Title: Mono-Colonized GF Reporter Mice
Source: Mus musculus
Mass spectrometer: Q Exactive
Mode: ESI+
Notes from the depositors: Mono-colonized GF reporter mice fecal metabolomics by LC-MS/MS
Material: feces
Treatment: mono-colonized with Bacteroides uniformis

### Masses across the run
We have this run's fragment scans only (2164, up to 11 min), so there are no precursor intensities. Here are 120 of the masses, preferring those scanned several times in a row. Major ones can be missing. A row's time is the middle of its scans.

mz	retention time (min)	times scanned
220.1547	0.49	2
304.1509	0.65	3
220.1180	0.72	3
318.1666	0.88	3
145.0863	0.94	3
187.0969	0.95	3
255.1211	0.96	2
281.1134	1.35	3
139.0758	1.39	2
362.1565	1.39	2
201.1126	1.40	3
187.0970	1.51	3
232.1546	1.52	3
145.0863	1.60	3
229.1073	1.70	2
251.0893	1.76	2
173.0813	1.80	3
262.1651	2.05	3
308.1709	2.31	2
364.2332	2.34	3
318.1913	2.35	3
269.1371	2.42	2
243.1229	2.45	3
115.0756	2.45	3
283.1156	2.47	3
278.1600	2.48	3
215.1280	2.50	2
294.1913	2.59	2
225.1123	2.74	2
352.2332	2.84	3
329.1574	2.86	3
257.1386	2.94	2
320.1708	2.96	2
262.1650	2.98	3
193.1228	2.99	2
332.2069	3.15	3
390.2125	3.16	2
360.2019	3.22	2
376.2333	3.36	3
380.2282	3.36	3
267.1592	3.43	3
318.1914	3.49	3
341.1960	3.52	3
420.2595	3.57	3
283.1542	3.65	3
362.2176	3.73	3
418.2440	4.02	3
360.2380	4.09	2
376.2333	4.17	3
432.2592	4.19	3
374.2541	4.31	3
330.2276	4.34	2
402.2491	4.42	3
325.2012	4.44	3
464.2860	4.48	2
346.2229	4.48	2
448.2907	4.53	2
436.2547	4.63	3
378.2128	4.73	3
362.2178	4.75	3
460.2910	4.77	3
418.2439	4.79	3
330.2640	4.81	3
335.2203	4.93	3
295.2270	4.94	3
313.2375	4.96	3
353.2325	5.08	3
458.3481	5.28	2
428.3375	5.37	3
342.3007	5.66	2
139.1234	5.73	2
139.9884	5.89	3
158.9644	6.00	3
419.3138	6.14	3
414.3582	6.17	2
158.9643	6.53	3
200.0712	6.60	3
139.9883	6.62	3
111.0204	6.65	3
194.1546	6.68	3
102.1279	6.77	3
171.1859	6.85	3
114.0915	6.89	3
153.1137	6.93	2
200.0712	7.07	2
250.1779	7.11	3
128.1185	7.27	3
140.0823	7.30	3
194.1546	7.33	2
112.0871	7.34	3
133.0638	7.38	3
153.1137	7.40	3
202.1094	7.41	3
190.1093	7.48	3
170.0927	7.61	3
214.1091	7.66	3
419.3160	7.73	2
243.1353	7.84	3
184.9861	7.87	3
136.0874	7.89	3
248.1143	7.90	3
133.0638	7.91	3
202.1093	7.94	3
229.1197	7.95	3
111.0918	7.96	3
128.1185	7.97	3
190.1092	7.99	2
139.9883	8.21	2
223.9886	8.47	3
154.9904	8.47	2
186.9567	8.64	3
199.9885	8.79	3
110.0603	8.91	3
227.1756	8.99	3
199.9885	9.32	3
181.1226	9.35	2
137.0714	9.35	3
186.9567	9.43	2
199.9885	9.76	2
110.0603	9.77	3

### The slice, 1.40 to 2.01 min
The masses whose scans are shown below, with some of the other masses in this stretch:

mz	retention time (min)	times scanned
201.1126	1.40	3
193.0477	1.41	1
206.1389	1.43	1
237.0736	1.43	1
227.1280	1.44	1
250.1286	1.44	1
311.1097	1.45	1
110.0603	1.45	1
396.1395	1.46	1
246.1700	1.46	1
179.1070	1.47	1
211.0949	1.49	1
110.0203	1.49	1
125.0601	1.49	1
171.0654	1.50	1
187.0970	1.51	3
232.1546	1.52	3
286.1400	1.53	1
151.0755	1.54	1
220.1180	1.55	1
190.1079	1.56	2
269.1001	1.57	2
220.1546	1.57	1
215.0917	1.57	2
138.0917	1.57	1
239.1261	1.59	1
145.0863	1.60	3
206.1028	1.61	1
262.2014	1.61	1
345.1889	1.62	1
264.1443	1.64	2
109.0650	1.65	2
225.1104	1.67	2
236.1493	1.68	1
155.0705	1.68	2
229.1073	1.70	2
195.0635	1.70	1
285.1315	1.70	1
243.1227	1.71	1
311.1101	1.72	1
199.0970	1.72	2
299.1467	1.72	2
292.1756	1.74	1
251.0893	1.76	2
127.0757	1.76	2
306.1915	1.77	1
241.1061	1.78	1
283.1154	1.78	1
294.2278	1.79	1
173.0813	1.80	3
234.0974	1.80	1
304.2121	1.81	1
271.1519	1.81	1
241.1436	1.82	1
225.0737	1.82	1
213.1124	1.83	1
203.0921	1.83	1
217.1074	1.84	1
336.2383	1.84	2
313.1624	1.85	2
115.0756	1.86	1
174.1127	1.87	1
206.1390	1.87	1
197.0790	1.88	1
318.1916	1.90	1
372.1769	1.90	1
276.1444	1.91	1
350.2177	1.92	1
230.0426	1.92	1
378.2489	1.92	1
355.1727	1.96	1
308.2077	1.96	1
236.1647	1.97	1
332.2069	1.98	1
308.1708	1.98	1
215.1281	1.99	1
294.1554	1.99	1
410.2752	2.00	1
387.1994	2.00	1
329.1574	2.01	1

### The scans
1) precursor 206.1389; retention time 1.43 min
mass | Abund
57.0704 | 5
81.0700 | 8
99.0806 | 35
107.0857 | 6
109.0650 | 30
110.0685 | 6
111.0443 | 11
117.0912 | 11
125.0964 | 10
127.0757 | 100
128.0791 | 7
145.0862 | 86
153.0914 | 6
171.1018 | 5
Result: C9H20NO4+; most likely C9H16O4 as [M+NH4]+. No structure assigned.
Peak assignments: 57.0704: C4H9+; 81.0700: C6H9+; 99.0806: C6H11O+; 107.0857: C8H11+; 109.0650: C7H9O+; 111.0443: C6H7O2+; 117.0912: C6H13O2+ loss of C3H7NO2; 125.0964: C8H13O+; 127.0757: C7H11O2+; 145.0862: C7H13O3+ loss of C2H7NO; 153.0914: C9H13O2+ loss of 2 H2O + NH3; 171.1018: C9H15O3+ loss of H2O + NH3

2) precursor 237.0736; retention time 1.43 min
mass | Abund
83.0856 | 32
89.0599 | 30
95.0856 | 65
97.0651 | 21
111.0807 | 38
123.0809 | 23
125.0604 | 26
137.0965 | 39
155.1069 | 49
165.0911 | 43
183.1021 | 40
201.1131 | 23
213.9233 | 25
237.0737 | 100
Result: Ion formula probably C10H14NaO5+.
Peak assignments: 83.0856: C6H11+; 89.0599: C4H9O2+; 95.0856: C7H11+; 97.0651: C6H9O+; 111.0807: C7H11O+; 125.0604: C7H9O2+; 237.0737: C10H14NaO5+ (precursor)

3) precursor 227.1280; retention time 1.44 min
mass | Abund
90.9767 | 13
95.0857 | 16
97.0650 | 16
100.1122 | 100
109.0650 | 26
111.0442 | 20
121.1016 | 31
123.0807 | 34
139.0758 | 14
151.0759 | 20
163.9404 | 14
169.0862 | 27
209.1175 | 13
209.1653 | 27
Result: C12H19O4+; most likely C12H18O4 as [M+H]+. No structure assigned.
Peak assignments: 95.0857: C7H11+; 97.0650: C6H9O+; 109.0650: C7H9O+; 111.0442: C6H7O2+; 139.0758: C8H11O2+ loss of C4H8O2; 151.0759: C9H11O2+ loss of C3H8O2; 169.0862: C9H13O3+ loss of C3H6O; 209.1175: C12H17O3+ loss of H2O

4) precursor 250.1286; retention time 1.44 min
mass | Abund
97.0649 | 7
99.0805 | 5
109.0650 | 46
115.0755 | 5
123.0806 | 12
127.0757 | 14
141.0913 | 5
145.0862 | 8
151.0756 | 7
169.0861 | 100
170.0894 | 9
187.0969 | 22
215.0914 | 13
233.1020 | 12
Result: C10H20NO6+; most likely C10H16O6 as [M+NH4]+. No structure assigned.
Peak assignments: 97.0649: C6H9O+; 99.0805: C6H11O+; 109.0650: C7H9O+; 115.0755: C6H11O2+; 127.0757: C7H11O2+; 141.0913: C8H13O2+; 145.0862: C7H13O3+; 151.0756: C9H11O2+; 169.0861: C9H13O3+; 187.0969: C9H15O4+ loss of CH5NO2; 215.0914: C10H15O5+ loss of H2O + NH3; 233.1020: C10H17O6+ loss of NH3

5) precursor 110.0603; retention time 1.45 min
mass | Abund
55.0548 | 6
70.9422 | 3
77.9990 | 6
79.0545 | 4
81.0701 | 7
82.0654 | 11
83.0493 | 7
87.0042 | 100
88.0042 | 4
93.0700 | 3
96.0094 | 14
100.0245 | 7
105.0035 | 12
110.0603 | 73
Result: Ion formula probably C6H8NO+. A better scan would help confirm this. Some main peaks are unassigned, so the spectrum may be mixed.

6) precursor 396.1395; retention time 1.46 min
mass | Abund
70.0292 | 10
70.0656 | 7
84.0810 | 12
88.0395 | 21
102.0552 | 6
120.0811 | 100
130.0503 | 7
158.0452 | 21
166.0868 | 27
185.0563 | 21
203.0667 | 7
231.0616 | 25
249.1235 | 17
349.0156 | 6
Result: C17H22N3O8+; most likely C17H21N3O8 as [M+H]+. No structure assigned.
Candidates for C17H21N3O8 [M+H]+, with the chance of each: NC(CC(=O)NC(CC(=O)O)C(=O)NC(Cc1ccccc1)C(=O)O)C(=O)O (0.20); Asp-Asp-Phe, NC(CC(=O)O)C(=O)NC(CC(=O)O)C(=O)NC(Cc1ccccc1)C(=O)O (0.16); other (0.64)
Peak assignments: 70.0292: C3H4NO+; 70.0656: C4H8N+; 84.0810: C5H10N+; 88.0395: C3H6NO2+; 102.0552: C4H8NO2+; 120.0811: C8H10N+; 130.0503: C5H8NO3+; 158.0452: C6H8NO4+; 166.0868: C9H12NO2+; 185.0563: C7H9N2O4+; 203.0667: C7H11N2O5+; 231.0616: C8H11N2O6+; 249.1235: C13H17N2O3+

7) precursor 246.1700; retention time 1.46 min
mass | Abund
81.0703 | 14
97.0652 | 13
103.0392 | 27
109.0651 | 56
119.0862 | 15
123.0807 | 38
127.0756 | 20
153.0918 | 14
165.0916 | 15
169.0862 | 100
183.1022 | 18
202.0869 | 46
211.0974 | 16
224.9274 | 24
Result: Ion formula probably C12H24NO4+.
Peak assignments: 81.0703: C6H9+; 97.0652: C6H9O+; 103.0392: C4H7O3+; 109.0651: C7H9O+; 119.0862: C9H11+; 127.0756: C7H11O2+; 153.0918: C9H13O2+; 165.0916: C10H13O2+; 169.0862: C9H13O3+; 183.1022: C10H15O3+

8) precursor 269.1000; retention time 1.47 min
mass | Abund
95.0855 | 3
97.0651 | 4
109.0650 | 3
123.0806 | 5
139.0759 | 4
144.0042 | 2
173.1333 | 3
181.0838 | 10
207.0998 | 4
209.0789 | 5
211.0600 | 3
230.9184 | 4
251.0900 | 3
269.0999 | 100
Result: Ion formula probably C11H18NaO6+.
Peak assignments: 95.0855: C7H11+; 97.0651: C6H9O+; 109.0650: C7H9O+; 139.0759: C8H11O2+; 181.0838: C8H14NaO3+ loss of C3H4O3; 207.0998: C10H16NaO3+ loss of CH2O3; 209.0789: C9H14NaO4+ loss of C2H4O2; 251.0900: C11H16NaO5+ loss of H2O; 269.0999: C11H18NaO6+ (precursor)

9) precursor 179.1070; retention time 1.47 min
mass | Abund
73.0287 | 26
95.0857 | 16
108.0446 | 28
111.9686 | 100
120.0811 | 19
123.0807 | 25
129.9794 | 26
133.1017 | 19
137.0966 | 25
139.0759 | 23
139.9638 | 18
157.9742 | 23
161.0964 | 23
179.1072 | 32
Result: Neutral losses: H2O to 161.0964, CH2O2 to 133.1017. Low-mass fragments fit 133.1017 C10H13+, 120.0811 C8H10N+, 108.0446 C6H6NO+, 95.0857 C7H11+, 73.0287 C3H5O2+. Commonly read as 120.0811 (phenylalanine immonium), though other structures fit.

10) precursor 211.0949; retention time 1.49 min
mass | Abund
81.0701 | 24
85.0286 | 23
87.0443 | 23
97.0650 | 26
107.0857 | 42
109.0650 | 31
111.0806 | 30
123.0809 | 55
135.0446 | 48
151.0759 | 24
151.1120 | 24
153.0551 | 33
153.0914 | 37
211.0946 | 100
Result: Appears at about the same time as scan 1, and the two masses fit one molecule, C9H16O4, as [M+NH4]+ there and [M+Na]+ here. So this ion is probably C9H16NaO4+.
Peak assignments: 81.0701: C6H9+; 85.0286: C4H5O2+; 87.0443: C4H7O2+; 97.0650: C6H9O+; 107.0857: C8H11+; 109.0650: C7H9O+; 111.0806: C7H11O+; 151.0759: C9H11O2+; 153.0914: C9H13O2+; 211.0946: C9H16NaO4+ (precursor)

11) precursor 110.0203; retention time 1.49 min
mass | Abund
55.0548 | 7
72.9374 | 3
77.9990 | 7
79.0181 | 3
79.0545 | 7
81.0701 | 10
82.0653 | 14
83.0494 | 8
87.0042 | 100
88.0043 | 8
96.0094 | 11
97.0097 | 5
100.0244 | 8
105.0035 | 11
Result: Reads as inorganic or metal-containing ion.

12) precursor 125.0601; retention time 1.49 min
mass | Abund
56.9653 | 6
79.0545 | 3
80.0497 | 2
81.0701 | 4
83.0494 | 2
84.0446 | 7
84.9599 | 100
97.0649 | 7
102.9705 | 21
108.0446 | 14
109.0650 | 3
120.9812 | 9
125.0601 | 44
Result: The ion is C7H9O2+. May be an in-source fragment. Some main peaks are unassigned, so the spectrum may be mixed.

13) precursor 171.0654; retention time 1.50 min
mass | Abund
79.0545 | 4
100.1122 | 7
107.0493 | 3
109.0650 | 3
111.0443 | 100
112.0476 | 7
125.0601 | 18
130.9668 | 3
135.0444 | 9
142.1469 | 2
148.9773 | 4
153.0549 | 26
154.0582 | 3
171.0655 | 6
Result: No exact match. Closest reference: 3,5-dihydroxybenzoic acid, O=C(O)c1cc(O)cc(O)c1 ([M+H]+ 155.0339), shifted by +16.0313 (+CH4). That gives C8H10O4 ([M+H]+). The link is tentative.
Peak assignments: 109.0650: C7H9O+ loss of CH2O3; 111.0443: C6H7O2+ loss of C2H4O2; 125.0601: C7H9O2+ loss of CH2O2; 153.0549: C8H9O3+ loss of H2O; 171.0655: C8H11O4+ (precursor)

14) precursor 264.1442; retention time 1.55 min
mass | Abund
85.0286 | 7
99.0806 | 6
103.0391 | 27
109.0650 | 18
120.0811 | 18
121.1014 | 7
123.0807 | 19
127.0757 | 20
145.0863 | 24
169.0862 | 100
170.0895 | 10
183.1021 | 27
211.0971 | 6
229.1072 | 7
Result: The ion is C11H22NO6+.
Peak assignments: 85.0286: C4H5O2+; 99.0806: C6H11O+; 103.0391: C4H7O3+; 109.0650: C7H9O+; 127.0757: C7H11O2+; 145.0863: C7H13O3+; 169.0862: C9H13O3+; 183.1021: C10H15O3+; 211.0971: C11H15O4+ loss of 2 H2O + NH3; 229.1072: C11H17O5+ loss of H2O + NH3

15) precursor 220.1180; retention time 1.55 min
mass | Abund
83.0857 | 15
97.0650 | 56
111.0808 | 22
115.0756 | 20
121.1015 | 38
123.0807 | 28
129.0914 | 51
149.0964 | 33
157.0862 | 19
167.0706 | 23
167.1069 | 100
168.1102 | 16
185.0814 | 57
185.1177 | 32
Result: C9H18NO5+; most likely C9H14O5 as [M+NH4]+. No structure assigned.
Peak assignments: 83.0857: C6H11+; 97.0650: C6H9O+; 111.0808: C7H11O+; 115.0756: C6H11O2+; 129.0914: C7H13O2+ loss of C2H5NO3; 157.0862: C8H13O3+ loss of CH5NO2; 167.0706: C9H11O3+ loss of 2 H2O + NH3; 185.0814: C9H13O4+ loss of H2O + NH3

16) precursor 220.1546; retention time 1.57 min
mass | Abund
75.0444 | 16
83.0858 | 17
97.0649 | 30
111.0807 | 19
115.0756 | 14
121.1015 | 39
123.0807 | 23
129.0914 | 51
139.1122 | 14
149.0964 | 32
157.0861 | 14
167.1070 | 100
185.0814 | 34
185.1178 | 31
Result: C10H22NO4+; most likely C10H18O4 as [M+NH4]+. No structure assigned.
Peak assignments: 75.0444: C3H7O2+; 83.0858: C6H11+; 97.0649: C6H9O+; 111.0807: C7H11O+; 115.0756: C6H11O2+; 129.0914: C7H13O2+ loss of C3H9NO2; 139.1122: C9H15O+; 149.0964: C10H13O+; 157.0861: C8H13O3+; 167.1070: C10H15O2+ loss of 2 H2O + NH3; 185.1178: C10H17O3+ loss of H2O + NH3

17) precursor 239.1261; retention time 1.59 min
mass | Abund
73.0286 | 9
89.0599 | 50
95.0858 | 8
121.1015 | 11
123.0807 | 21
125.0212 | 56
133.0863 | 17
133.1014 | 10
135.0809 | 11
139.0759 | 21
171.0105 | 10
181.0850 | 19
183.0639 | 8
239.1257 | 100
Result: C11H20NaO4+; most likely C11H20O4 as [M+Na]+. No structure assigned.
Peak assignments: 73.0286: C3H5O2+; 89.0599: C4H9O2+; 95.0858: C7H11+; 125.0212: C4H6NaO3+; 133.0863: C6H13O3+; 133.1014: C10H13+; 135.0809: C9H11O+; 139.0759: C8H11O2+; 183.0639: C7H12NaO4+ loss of C4H8; 239.1257: C11H20NaO4+ (precursor)

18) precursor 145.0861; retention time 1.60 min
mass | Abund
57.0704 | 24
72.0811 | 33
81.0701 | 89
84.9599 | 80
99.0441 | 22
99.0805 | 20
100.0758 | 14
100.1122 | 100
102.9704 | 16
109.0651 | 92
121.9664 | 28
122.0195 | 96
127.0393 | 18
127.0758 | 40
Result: C7H13O3+; most likely C7H12O3 as [M+H]+. No structure assigned. Some main peaks are unassigned, so the spectrum may be mixed.

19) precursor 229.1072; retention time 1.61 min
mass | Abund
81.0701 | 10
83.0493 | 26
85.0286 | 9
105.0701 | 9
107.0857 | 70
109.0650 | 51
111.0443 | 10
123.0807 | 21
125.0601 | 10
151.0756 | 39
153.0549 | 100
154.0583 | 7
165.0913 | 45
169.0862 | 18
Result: C11H17O5+; most likely C11H16O5 as [M+H]+. No structure assigned.
Peak assignments: 81.0701: C6H9+; 83.0493: C5H7O+; 85.0286: C4H5O2+; 105.0701: C8H9+; 107.0857: C8H11+; 109.0650: C7H9O+; 111.0443: C6H7O2+; 125.0601: C7H9O2+; 151.0756: C9H11O2+ loss of C2H6O3; 153.0549: C8H9O3+ loss of C3H8O2; 165.0913: C10H13O2+ loss of CH2O2 + H2O; 169.0862: C9H13O3+ loss of C2H4O2

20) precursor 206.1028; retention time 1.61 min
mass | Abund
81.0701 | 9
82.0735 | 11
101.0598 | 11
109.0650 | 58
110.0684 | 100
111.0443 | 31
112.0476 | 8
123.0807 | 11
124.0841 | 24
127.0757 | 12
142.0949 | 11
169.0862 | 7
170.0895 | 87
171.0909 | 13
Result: Ion formula probably C8H16NO5+. This spectrum alone may not be enough to confirm it. Some main peaks are unassigned, so the spectrum may be mixed.

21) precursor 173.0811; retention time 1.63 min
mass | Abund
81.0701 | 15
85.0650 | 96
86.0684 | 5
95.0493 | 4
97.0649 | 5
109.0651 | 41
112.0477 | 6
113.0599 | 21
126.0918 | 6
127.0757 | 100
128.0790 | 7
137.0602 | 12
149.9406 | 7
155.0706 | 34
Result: The ion is C8H13O4+.
Peak assignments: 81.0701: C6H9+ loss of C2H4O4; 85.0650: C5H9O+ loss of C3H4O3; 95.0493: C6H7O+ loss of C2H6O3; 97.0649: C6H9O+ loss of C2H4O3; 109.0651: C7H9O+ loss of CH2O2 + H2O; 113.0599: C6H9O2+ loss of C2H4O2; 127.0757: C7H11O2+ loss of CH2O2; 137.0602: C8H9O2+ loss of 2 H2O; 155.0706: C8H11O3+ loss of H2O

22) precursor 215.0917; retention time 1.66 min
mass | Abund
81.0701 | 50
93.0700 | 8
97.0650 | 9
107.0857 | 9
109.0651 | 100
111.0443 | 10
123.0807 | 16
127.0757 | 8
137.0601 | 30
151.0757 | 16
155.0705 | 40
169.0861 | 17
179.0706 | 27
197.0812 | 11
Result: The ion is C10H15O5+.
Peak assignments: 81.0701: C6H9+; 93.0700: C7H9+; 97.0650: C6H9O+; 107.0857: C8H11+; 109.0651: C7H9O+; 111.0443: C6H7O2+; 127.0757: C7H11O2+ loss of C3H4O3; 137.0601: C8H9O2+ loss of C2H6O3; 151.0757: C9H11O2+ loss of CH2O2 + H2O; 155.0705: C8H11O3+ loss of C2H4O2; 169.0861: C9H13O3+ loss of CH2O2; 179.0706: C10H11O3+ loss of 2 H2O; 197.0812: C10H13O4+ loss of H2O

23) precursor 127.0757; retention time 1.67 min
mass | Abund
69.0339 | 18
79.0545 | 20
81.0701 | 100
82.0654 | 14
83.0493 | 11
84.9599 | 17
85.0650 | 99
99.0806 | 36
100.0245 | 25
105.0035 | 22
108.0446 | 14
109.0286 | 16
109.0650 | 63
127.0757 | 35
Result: The ion is C7H11O2+.
Peak assignments: 69.0339: C4H5O+ loss of C3H6O; 79.0545: C6H7+ loss of CH4O2; 81.0701: C6H9+ loss of CH2O2; 83.0493: C5H7O+ loss of C2H4O; 85.0650: C5H9O+ loss of C2H2O; 99.0806: C6H11O+ loss of CO; 109.0650: C7H9O+ loss of H2O; 127.0757: C7H11O2+ (precursor)

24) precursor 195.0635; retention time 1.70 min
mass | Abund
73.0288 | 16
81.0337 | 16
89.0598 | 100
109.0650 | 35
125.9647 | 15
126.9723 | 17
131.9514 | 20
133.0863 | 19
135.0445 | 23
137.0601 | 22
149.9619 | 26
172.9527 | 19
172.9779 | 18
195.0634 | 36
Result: Ion formula probably C8H12NaO4+. This ion alone may not settle the call.
Peak assignments: 73.0288: C3H5O2+; 81.0337: C5H5O+; 89.0598: C4H9O2+; 109.0650: C7H9O+ loss of CH3NaO3; 135.0445: C8H7O2+; 137.0601: C8H9O2+; 195.0634: C8H12NaO4+ (precursor)

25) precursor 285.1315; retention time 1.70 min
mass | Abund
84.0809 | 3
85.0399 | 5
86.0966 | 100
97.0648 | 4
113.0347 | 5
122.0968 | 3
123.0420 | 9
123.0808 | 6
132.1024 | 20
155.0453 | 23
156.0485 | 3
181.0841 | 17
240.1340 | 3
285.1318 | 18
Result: Low-mass fragments fit 132.1024 C6H14NO2+, 113.0347 C4H5N2O2+, 86.0966 C5H12N+, 85.0399 C3H5N2O+. Commonly read as 86.0966 (leucine or isoleucine immonium), though other structures fit.

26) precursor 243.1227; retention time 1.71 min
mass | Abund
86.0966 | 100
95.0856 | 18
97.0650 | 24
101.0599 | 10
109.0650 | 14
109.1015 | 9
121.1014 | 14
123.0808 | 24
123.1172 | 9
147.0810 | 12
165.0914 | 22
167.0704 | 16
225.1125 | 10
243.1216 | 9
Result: Neutral losses: H2O to 225.1125, C6H10O4 to 97.0650. Low-mass fragments fit 123.1172 C9H15+, 109.1015 C8H13+, 109.0650 C7H9O+, 101.0599 C5H9O2+, 97.0650 C6H9O+, 95.0856 C7H11+, 86.0966 C5H12N+. Commonly read as 86.0966 (leucine or isoleucine immonium), though other structures fit.

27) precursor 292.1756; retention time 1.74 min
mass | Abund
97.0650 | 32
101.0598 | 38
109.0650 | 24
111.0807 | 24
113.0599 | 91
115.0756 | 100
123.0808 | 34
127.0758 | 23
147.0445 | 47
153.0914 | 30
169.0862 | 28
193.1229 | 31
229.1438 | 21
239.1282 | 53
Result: Ion formula probably C13H26NO6+.
Peak assignments: 97.0650: C6H9O+; 101.0598: C5H9O2+; 109.0650: C7H9O+; 111.0807: C7H11O+; 113.0599: C6H9O2+; 115.0756: C6H11O2+; 127.0758: C7H11O2+; 147.0445: C9H7O2+; 153.0914: C9H13O2+; 193.1229: C12H17O2+; 229.1438: C12H21O4+ loss of CH5NO2; 239.1282: C13H19O4+ loss of 2 H2O + NH3

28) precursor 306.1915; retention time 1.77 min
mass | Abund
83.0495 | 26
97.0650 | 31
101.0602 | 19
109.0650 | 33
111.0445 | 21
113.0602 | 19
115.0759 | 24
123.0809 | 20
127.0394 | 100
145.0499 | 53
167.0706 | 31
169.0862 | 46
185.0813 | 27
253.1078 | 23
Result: C14H28NO6+; most likely C14H24O6 as [M+NH4]+. No structure assigned.
Peak assignments: 83.0495: C5H7O+; 97.0650: C6H9O+; 101.0602: C5H9O2+; 109.0650: C7H9O+; 111.0445: C6H7O2+; 113.0602: C6H9O2+; 115.0759: C6H11O2+; 127.0394: C6H7O3+; 145.0499: C6H9O4+; 167.0706: C9H11O3+

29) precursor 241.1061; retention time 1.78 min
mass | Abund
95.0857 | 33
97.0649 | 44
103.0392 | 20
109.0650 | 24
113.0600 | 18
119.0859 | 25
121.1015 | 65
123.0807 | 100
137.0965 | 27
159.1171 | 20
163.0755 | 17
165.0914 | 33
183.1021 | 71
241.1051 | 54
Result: Neutral losses: C5H8O4 to 109.0650. Low-mass fragments fit 119.0859 C9H11+, 113.0600 C6H9O2+, 109.0650 C7H9O+, 103.0392 C4H7O3+, 97.0649 C6H9O+, 95.0857 C7H11+.

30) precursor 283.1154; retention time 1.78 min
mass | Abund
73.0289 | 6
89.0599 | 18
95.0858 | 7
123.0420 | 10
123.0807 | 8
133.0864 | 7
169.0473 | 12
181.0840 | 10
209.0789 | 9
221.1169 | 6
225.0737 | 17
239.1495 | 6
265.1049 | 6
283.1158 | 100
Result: Neutral losses: H2O to 265.1049. Low-mass fragments fit 133.0864 C6H13O3+, 95.0858 C7H11+, 89.0599 C4H9O2+, 73.0289 C3H5O2+. Commonly read as 133.0864 (polyethylene glycol unit), 89.0599 (polyethylene glycol unit), though other structures fit.

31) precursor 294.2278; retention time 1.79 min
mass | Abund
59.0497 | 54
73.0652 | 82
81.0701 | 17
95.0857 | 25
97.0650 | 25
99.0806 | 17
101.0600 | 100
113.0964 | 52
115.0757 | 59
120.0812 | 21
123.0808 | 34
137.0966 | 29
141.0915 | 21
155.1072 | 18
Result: The ion is C14H32NO5+.
Peak assignments: 59.0497: C3H7O+; 73.0652: C4H9O+; 81.0701: C6H9+; 95.0857: C7H11+; 97.0650: C6H9O+; 99.0806: C6H11O+; 101.0600: C5H9O2+; 113.0964: C7H13O+; 115.0757: C6H11O2+; 141.0915: C8H13O2+; 155.1072: C9H15O2+

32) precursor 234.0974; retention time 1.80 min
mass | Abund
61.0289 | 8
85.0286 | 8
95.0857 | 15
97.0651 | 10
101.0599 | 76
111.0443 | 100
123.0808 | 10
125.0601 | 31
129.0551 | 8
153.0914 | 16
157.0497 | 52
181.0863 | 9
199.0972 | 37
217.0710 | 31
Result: C9H16NO6+; most likely C9H12O6 as [M+NH4]+. No structure assigned.
Peak assignments: 61.0289: C2H5O2+; 85.0286: C4H5O2+; 95.0857: C7H11+; 97.0651: C6H9O+; 101.0599: C5H9O2+; 111.0443: C6H7O2+; 125.0601: C7H9O2+; 129.0551: C6H9O3+; 157.0497: C7H9O4+ loss of C2H7NO2; 217.0710: C9H13O6+ loss of NH3

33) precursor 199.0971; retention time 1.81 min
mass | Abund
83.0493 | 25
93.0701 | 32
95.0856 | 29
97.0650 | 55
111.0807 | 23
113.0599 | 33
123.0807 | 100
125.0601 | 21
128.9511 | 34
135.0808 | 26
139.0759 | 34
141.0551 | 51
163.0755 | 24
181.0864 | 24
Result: Ion formula probably C10H15O4+.
Peak assignments: 83.0493: C5H7O+; 93.0701: C7H9+; 95.0856: C7H11+; 97.0650: C6H9O+; 111.0807: C7H11O+ loss of C3H4O3; 113.0599: C6H9O2+ loss of C4H6O2; 125.0601: C7H9O2+ loss of C3H6O2; 135.0808: C9H11O+ loss of CH2O2 + H2O; 139.0759: C8H11O2+ loss of C2H4O2; 141.0551: C7H9O3+ loss of C3H6O; 163.0755: C10H11O2+ loss of 2 H2O; 181.0864: C10H13O3+ loss of H2O

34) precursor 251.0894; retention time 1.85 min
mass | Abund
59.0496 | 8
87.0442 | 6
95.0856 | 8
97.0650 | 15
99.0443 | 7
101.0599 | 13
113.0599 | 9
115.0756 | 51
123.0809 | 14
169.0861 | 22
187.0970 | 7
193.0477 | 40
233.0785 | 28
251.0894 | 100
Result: This mass peaks at the same time as that of scan 19, and together they fit one molecule, C11H16O5, as [M+H]+ there and [M+Na]+ here. Going by this scan only: Neutral losses: H2O to 233.0785. Low-mass fragments fit 115.0756 C6H11O2+, 113.0599 C6H9O2+, 101.0599 C5H9O2+, 99.0443 C5H7O2+, 97.0650 C6H9O+, 95.0856 C7H11+, 87.0442 C4H7O2+, 59.0496 C3H7O+.

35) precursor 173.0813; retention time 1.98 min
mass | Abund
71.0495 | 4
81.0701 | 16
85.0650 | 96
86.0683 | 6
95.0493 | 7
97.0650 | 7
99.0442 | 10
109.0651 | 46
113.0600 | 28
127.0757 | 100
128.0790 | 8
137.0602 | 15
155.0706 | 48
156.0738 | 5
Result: C8H13O4+; most likely C8H12O4 as [M+H]+. No structure assigned.
Peak assignments: 71.0495: C4H7O+; 81.0701: C6H9+ loss of C2H4O4; 85.0650: C5H9O+ loss of C3H4O3; 95.0493: C6H7O+ loss of C2H6O3; 97.0650: C6H9O+ loss of C2H4O3; 99.0442: C5H7O2+ loss of C3H6O2; 109.0651: C7H9O+ loss of CH2O2 + H2O; 113.0600: C6H9O2+ loss of C2H4O2; 127.0757: C7H11O2+ loss of CH2O2; 137.0602: C8H9O2+ loss of 2 H2O; 155.0706: C8H11O3+ loss of H2O

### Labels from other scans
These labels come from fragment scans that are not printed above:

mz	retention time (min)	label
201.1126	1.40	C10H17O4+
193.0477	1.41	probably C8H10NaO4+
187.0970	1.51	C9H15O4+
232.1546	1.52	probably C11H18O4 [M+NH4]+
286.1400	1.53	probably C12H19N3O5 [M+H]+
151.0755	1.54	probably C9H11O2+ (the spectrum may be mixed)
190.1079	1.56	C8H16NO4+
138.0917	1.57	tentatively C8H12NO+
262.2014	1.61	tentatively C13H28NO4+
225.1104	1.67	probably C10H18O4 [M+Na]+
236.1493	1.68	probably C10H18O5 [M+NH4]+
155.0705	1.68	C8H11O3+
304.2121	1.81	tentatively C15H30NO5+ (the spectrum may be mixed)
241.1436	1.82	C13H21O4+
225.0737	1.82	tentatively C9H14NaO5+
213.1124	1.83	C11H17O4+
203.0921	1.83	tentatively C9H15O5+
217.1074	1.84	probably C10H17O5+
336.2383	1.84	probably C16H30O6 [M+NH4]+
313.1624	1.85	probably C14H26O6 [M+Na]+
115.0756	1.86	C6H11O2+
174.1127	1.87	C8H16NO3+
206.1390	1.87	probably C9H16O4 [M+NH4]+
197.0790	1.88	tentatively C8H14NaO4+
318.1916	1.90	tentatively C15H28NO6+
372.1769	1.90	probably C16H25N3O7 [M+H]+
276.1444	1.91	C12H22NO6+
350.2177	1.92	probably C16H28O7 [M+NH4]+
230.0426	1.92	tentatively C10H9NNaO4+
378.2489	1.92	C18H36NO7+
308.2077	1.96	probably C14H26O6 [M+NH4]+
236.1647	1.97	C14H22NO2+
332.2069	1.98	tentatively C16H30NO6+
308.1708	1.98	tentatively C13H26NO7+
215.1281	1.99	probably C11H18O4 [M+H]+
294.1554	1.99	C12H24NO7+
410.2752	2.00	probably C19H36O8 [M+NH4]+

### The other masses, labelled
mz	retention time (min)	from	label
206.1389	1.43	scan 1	probably C9H16O4 [M+NH4]+
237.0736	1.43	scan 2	tentatively C10H14NaO5+
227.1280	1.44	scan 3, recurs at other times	probably C12H18O4 [M+H]+ (perhaps background, or a peak's tail)
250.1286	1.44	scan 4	probably C10H16O6 [M+NH4]+
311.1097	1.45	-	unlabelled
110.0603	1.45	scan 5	tentatively C6H8NO+ (the spectrum may be mixed)
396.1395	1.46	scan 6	probably C17H21N3O8 [M+H]+
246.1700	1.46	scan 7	tentatively C12H24NO4+
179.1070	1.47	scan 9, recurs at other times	unlabelled (perhaps background, or a peak's tail)
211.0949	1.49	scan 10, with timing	probably [M+Na]+ of the molecule that gives 206.1389 (C9H16O4)
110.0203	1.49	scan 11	probably an inorganic or metal-containing ion
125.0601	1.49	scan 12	probably C7H9O2+ (the spectrum may be mixed)
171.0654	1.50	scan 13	probably C8H10O4 [M+H]+
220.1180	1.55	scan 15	probably C9H14O5 [M+NH4]+
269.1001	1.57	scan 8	tentatively C11H18NaO6+
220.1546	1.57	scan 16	probably C10H18O4 [M+NH4]+
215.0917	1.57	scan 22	C10H15O5+
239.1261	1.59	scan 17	probably C11H20O4 [M+Na]+
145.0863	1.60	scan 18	probably C7H12O3 [M+H]+ (the spectrum may be mixed)
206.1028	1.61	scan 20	tentatively C8H16NO5+ (the spectrum may be mixed)
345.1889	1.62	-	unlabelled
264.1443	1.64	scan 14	C11H22NO6+
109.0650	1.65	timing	probably [M+H-2H2O]+ of the molecule that gives 145.0863 (C7H12O3)
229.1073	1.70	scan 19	probably C11H16O5 [M+H]+
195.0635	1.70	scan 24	tentatively C8H12NaO4+
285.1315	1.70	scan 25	unlabelled
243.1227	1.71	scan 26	unlabelled
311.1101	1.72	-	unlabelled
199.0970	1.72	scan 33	tentatively C10H15O4+
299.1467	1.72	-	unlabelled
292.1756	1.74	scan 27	tentatively C13H26NO6+
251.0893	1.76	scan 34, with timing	probably [M+Na]+ of the molecule that gives 229.1073 (C11H16O5)
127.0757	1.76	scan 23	C7H11O2+
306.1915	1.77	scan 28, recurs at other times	probably C14H24O6 [M+NH4]+ (perhaps background, or a peak's tail)
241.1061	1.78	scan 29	unlabelled
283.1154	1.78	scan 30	unlabelled
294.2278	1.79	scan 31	C14H32NO5+
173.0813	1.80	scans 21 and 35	probably C8H12O4 [M+H]+
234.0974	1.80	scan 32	probably C9H12O6 [M+NH4]+
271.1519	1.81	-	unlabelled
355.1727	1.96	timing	probably [M+Na]+ of the molecule that gives 350.2177 (C16H28O7)
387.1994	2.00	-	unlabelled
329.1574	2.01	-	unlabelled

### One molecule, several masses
- At 1.43 min, 2 masses probably come from one molecule, C9H16O4: 206.1389 [M+NH4]+ and 211.0949 [M+Na]+.
- At 1.60 min, 2 masses probably come from one molecule, C7H12O3: 145.0863 [M+H]+ and 109.0650 [M+H-2H2O]+.
- At 1.70 min, 2 masses probably come from one molecule, C11H16O5: 229.1073 [M+H]+ and 251.0893 [M+Na]+.
- At 1.92 min, 2 masses probably come from one molecule, C16H28O7: 350.2177 [M+NH4]+ and 355.1727 [M+Na]+.